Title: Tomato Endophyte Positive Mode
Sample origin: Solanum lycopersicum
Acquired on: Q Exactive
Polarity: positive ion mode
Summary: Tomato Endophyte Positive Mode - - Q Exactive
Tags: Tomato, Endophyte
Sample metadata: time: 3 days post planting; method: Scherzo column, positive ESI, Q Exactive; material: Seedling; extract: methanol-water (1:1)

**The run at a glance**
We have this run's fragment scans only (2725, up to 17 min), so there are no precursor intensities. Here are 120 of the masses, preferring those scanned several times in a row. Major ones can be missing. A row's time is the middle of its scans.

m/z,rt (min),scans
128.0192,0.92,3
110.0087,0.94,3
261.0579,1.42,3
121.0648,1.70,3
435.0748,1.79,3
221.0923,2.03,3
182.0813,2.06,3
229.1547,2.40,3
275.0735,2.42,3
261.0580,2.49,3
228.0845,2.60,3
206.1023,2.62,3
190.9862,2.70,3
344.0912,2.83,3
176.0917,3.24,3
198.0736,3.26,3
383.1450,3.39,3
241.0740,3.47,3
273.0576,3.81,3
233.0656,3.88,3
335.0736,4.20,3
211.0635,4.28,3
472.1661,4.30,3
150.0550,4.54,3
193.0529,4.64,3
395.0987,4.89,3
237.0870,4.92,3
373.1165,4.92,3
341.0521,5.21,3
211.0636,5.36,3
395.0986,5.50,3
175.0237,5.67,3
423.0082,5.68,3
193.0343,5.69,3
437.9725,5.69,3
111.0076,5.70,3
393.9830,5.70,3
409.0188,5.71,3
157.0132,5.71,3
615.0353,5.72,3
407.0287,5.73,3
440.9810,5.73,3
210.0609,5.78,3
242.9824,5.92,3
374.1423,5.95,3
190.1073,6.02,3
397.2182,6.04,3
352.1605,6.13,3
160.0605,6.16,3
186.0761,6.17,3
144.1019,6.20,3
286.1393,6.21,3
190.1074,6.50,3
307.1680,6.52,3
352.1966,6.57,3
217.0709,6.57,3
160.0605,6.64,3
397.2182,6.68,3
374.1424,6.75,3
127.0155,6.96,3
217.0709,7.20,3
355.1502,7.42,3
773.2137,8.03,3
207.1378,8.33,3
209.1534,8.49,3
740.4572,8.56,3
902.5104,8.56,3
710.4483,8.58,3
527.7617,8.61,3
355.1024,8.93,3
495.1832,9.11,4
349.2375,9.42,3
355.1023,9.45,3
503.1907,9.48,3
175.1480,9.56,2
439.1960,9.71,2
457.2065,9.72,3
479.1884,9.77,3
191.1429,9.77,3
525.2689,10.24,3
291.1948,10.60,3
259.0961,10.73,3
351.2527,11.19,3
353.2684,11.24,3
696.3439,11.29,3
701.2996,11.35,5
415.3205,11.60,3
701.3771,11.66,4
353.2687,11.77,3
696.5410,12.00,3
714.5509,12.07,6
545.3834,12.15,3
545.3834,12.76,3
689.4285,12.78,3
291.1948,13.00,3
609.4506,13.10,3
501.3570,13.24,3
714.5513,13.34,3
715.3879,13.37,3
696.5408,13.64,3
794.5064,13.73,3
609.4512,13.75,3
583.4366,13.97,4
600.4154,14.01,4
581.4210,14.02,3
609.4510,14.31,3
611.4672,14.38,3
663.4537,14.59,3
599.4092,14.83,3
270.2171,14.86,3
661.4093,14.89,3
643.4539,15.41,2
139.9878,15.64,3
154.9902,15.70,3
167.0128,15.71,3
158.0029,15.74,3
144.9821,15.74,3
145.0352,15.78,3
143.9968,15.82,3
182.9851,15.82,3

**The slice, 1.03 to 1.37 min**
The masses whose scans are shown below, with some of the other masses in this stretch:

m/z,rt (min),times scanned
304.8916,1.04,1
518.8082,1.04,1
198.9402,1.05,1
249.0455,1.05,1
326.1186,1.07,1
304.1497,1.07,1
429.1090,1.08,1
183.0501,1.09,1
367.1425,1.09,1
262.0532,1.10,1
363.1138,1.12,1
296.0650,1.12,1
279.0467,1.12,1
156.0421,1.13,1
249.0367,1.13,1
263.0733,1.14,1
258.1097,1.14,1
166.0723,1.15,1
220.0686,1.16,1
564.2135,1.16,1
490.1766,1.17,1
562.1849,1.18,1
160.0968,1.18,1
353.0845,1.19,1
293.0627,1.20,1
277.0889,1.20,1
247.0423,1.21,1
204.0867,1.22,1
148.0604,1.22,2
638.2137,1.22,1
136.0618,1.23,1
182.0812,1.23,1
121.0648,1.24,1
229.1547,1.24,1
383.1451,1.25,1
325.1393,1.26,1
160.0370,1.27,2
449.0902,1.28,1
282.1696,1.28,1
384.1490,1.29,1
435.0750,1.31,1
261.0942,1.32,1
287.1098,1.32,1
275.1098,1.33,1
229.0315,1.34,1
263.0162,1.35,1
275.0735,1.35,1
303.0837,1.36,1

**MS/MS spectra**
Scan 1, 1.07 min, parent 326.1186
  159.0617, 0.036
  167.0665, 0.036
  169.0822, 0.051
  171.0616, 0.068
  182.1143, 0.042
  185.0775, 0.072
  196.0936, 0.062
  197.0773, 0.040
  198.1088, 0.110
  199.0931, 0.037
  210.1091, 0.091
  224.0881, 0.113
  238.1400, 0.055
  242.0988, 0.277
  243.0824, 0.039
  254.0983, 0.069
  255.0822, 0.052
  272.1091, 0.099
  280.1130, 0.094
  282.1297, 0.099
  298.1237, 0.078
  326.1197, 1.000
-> Precursor loses CO to 298.1237, CO2 to 282.1297, CH2O2 to 280.1130, C5H7NO3 to 197.0773.

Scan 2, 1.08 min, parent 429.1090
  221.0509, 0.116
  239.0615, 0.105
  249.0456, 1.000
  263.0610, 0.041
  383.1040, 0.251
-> Ranked ion formulas (unconfirmed): C19H22N2NaO6S+, score 0.08. Precursor loses CH2O2 to 383.1040, C6H12O6 to 249.0456.

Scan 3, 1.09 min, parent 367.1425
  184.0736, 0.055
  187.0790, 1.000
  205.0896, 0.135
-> Ranked ion formulas (unconfirmed): C16H23N4O4S+, score 0.17. Precursor loses C6H10O5 to 205.0896, C6H12O6 to 187.0790.

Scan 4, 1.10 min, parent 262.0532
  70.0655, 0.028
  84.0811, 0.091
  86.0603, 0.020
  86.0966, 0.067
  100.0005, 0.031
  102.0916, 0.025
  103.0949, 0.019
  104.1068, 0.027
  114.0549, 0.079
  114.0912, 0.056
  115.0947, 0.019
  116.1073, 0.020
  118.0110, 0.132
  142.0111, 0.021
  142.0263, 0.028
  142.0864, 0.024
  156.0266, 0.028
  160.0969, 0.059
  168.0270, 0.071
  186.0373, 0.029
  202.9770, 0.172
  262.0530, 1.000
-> Precursor loses C6H10O5 to 100.0005.

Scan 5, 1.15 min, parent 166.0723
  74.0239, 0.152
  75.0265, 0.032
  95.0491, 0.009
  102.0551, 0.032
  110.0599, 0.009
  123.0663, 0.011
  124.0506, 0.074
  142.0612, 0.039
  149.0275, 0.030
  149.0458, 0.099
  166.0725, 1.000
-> Ion C6H8N5O+, likely [M+H]+ of C6H7N5O; structure open.

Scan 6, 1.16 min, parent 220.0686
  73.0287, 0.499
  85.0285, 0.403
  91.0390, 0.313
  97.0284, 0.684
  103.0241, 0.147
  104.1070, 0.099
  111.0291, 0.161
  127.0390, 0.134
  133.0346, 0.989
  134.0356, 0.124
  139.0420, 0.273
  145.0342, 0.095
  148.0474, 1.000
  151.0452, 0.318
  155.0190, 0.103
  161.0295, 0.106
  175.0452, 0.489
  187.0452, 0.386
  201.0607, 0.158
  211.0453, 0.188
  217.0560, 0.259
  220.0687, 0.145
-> Ion formula probably C8H11N3NaO3+. This ion alone may not settle the call.

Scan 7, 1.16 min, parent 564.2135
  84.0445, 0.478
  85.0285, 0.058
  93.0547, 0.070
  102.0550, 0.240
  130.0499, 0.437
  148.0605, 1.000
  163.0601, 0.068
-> Fragments with one fitting formula: 130.0499 C5H8NO3+, 102.0550 C4H8NO2+, 93.0547 C3H9O3+, 85.0285 C4H5O2+, 84.0445 C4H6NO+. Often a marker: 84.0445 (glutamate or glutamine fragment); isomers are possible.

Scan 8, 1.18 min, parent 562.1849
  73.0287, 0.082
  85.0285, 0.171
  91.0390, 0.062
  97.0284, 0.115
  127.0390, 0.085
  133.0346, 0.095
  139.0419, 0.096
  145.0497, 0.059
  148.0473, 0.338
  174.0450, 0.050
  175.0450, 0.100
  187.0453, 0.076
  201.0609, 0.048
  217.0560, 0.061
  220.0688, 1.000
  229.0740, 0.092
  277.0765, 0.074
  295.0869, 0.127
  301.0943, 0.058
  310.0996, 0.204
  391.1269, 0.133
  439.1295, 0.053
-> Ranked ion formulas (unconfirmed): C26H32N3O9S+, score 0.14. Fragments with one fitting formula: 127.0390 C6H7O3+, 97.0284 C5H5O2+, 91.0390 C3H7O3+, 85.0285 C4H5O2+, 73.0287 C3H5O2+.

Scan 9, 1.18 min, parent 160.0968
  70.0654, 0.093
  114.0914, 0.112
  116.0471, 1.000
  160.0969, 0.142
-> Tentatively Betonicine, C[N+]1(C)CC(O)CC1C(=O)[O-] or a related isomer (C7H13NO3, [M+H]+).
Chance of each structure for C7H13NO3 [M+H]+: Betonicine, C[N+]1(C)CC(O)CC1C(=O)[O-], p=0.37; 4-hydroxy-1-methylpiperidine-2-carboxylic acid, CN1CCC(O)CC1C(=O)O, p=0.04; Medicanine, O=C(O)C1CCN1CCCO, p=0.04; not listed, p=0.55
Assigned peaks: 70.0654 C4H8N+; 114.0914 C6H12NO+; 160.0969 C7H14NO3+ (precursor)

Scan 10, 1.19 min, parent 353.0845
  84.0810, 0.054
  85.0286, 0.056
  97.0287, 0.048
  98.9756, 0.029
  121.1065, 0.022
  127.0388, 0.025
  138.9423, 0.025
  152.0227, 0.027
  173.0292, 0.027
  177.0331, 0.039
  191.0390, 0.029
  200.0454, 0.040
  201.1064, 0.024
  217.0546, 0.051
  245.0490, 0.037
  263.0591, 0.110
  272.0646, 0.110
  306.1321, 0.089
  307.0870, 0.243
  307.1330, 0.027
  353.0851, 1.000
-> Fragments with one fitting formula: 97.0287 C5H5O2+, 85.0286 C4H5O2+, 84.0810 C5H10N+. Often a marker: 84.0810 (lysine or pipecolate immonium); isomers are possible.

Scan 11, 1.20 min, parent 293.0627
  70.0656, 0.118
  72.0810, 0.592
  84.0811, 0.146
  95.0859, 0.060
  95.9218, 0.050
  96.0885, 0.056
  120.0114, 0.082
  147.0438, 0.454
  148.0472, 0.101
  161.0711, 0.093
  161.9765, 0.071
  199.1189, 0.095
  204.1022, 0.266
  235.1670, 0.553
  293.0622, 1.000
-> Fragments with one fitting formula: 95.0859 C7H11+, 84.0811 C5H10N+, 72.0810 C4H10N+, 70.0656 C4H8N+. Often a marker: 84.0811 (lysine or pipecolate immonium), 70.0656 (proline immonium); isomers are possible.

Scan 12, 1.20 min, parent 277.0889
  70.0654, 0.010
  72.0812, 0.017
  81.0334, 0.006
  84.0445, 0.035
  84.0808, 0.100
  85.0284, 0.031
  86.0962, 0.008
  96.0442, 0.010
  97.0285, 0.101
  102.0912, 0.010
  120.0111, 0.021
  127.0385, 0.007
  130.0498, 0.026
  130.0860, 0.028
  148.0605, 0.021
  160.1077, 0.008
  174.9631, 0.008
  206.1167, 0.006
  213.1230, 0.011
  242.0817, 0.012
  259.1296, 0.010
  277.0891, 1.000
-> Fragments with one fitting formula: 130.0498 C5H8NO3+, 102.0912 C5H12NO+, 97.0285 C5H5O2+, 86.0962 C5H12N+, 85.0284 C4H5O2+, 84.0808 C5H10N+, 84.0445 C4H6NO+, 81.0334 C5H5O+, 72.0812 C4H10N+, 70.0654 C4H8N+. Often a marker: 84.0808 (lysine or pipecolate immonium), 84.0445 (glutamate or glutamine fragment); isomers are possible.

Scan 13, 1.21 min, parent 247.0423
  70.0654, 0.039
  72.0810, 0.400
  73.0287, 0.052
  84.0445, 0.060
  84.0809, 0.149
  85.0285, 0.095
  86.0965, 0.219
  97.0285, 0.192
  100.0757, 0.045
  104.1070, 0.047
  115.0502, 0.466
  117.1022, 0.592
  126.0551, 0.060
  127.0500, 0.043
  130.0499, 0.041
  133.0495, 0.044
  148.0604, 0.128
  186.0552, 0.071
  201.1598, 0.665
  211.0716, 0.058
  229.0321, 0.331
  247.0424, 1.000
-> Precursor loses H2O to 229.0321. Fragments with one fitting formula: 127.0500 C5H7N2O2+, 126.0551 C6H8NO2+, 115.0502 C4H7N2O2+, 97.0285 C5H5O2+, 85.0285 C4H5O2+, 84.0445 C4H6NO+, 73.0287 C3H5O2+.

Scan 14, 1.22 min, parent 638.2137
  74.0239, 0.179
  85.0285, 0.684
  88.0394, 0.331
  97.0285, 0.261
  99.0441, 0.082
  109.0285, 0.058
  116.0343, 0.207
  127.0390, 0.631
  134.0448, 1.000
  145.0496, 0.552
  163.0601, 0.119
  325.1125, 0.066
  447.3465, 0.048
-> Fragments with one fitting formula: 127.0390 C6H7O3+, 116.0343 C4H6NO3+, 109.0285 C6H5O2+, 99.0441 C5H7O2+, 97.0285 C5H5O2+, 88.0394 C3H6NO2+, 85.0285 C4H5O2+, 74.0239 C2H4NO2+.

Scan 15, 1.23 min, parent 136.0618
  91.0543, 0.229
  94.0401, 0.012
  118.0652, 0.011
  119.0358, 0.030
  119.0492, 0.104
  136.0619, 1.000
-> Composition C5H6N5+; not identified further.

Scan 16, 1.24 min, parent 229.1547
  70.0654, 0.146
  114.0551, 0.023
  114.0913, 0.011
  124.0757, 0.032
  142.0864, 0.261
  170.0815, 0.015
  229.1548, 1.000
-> [M]+ of C11H21N2O3; best candidate, uncertain: Tmap, CC(C(=O)N1CCCC1C(=O)[O-])[N+](C)(C)C.
Chance of each structure for C11H20N2O3 [M]+: Tmap, CC(C(=O)N1CCCC1C(=O)[O-])[N+](C)(C)C, p=0.69; not listed, p=0.31
Assigned peaks: 70.0654 C4H8N+; 114.0551 C5H8NO2+; 114.0913 C6H12NO+; 124.0757 C7H10NO+; 142.0864 C7H12NO2+; 170.0815 C8H12NO3+; 229.1548 C11H21N2O3+ (precursor)

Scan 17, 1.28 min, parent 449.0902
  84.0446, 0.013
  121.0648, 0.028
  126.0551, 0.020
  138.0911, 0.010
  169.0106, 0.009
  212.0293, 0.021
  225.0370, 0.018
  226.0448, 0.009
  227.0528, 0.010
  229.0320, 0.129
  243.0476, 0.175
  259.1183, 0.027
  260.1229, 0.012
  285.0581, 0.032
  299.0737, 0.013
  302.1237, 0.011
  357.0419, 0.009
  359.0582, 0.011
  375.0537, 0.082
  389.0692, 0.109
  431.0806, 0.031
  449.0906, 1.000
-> Ion formula probably C15H22NaO14+.
Assigned peaks: 121.0648 C8H9O+; 169.0106 C5H6NaO5+; 225.0370 C8H10NaO6+; 227.0528 C8H12NaO6+; 229.0320 C7H10NaO7+; 243.0476 C8H12NaO7+; 259.1183 C12H19O6+; 285.0581 C10H14NaO8+; 299.0737 C11H16NaO8+; 357.0419 C12H14NaO11+; 359.0582 C12H16NaO11+; 375.0537 C12H16NaO12+; 389.0692 C13H18NaO12+; 431.0806 C15H20NaO13+; 449.0906 C15H22NaO14+ (precursor)

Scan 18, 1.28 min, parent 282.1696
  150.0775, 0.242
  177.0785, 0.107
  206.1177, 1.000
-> Ion C15H24NO4+, likely [M+H]+ of C15H23NO4; structure open.
Assigned peaks: 177.0785 C10H11NO2+•; 206.1177 C12H16NO2+

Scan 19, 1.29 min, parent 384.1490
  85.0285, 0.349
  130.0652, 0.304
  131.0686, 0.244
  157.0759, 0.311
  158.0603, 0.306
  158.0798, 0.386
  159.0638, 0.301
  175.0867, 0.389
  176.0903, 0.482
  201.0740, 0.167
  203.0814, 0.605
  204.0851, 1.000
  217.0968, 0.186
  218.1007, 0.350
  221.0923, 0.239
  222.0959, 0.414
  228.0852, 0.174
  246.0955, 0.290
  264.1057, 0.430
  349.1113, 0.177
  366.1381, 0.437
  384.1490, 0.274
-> Ion formula probably C17H23N2O8+. What was isolated is the M+1 isotope of that ion.

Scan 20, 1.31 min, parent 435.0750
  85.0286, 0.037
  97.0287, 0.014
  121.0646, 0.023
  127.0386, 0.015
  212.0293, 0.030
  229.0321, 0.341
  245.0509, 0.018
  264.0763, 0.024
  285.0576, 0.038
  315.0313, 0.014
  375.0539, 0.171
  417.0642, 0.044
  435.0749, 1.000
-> Ion formula probably C14H20NaO14+.
Assigned peaks: 85.0286 C4H5O2+; 97.0287 C5H5O2+; 121.0646 C8H9O+; 127.0386 C6H7O3+; 229.0321 C7H10NaO7+; 245.0509 C6H13O10+; 285.0576 C10H14NaO8+; 315.0313 C10H12NaO10+; 375.0539 C12H16NaO12+; 417.0642 C14H18NaO13+; 435.0749 C14H20NaO14+ (precursor)

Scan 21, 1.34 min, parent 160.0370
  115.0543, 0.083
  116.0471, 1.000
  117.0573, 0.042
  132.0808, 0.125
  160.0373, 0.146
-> Ion C7H7NNaO2+, likely [M+Na]+ of C7H7NO2; structure open.
Chance of each structure for C7H7NO2 [M+Na]+: 2-Pyridylacetic acid, O=C(O)Cc1ccccn1, p=0.06; 6-methylpyridine-2-carboxylic acid, Cc1cccc(C(=O)O)n1, p=0.05; not listed, p=0.89
Assigned peaks: 116.0471 C6H7NNa+; 160.0373 C7H7NNaO2+ (precursor)

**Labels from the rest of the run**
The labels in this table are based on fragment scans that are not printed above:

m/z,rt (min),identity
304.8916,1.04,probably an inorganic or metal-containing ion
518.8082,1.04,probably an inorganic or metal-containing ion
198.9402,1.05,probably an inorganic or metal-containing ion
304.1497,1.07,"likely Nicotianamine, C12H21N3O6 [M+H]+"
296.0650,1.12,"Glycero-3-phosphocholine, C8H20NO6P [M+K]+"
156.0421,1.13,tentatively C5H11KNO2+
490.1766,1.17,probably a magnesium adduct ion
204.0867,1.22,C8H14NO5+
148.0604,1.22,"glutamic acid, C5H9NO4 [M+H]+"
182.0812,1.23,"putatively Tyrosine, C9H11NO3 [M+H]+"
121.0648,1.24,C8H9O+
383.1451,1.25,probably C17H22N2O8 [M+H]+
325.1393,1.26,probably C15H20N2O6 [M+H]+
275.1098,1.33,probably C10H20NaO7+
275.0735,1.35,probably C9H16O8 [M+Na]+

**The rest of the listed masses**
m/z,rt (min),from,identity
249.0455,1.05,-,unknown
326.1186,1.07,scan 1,unknown
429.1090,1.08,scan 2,unknown
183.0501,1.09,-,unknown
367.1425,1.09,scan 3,unknown
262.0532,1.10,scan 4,unknown
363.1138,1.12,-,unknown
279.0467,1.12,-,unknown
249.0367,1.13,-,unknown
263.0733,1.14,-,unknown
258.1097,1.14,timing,probably [M+H]+ of the molecule that gives 296.0650 (Glycero-3-phosphocholine)
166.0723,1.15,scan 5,probably C6H7N5O [M+H]+
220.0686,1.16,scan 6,tentatively C8H11N3NaO3+
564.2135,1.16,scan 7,unknown
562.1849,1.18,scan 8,unknown
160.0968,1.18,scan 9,"tentatively Betonicine or an isomer, C7H13NO3 [M+H]+"
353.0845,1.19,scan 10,unknown
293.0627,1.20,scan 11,unknown
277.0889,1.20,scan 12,unknown
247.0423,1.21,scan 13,unknown
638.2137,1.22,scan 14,unknown
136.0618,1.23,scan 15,probably C5H6N5+
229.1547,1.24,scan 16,"tentatively Tmap, C11H21N2O3 [M]+"
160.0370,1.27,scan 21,probably C7H7NO2 [M+Na]+
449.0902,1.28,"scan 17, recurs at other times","tentatively C15H22NaO14+ (perhaps background, or a peak's tail)"
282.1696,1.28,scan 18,probably C15H23NO4 [M+H]+
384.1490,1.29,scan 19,perhaps an isotope peak of C17H23N2O8+
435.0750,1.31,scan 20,tentatively C14H20NaO14+
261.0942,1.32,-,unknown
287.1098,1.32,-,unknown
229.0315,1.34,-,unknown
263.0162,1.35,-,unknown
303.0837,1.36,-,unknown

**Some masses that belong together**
- At 1.12 min, 2 masses probably come from one molecule, Glycero-3-phosphocholine (C8H20NO6P): 296.0650 [M+K]+ and 258.1097 [M+H]+.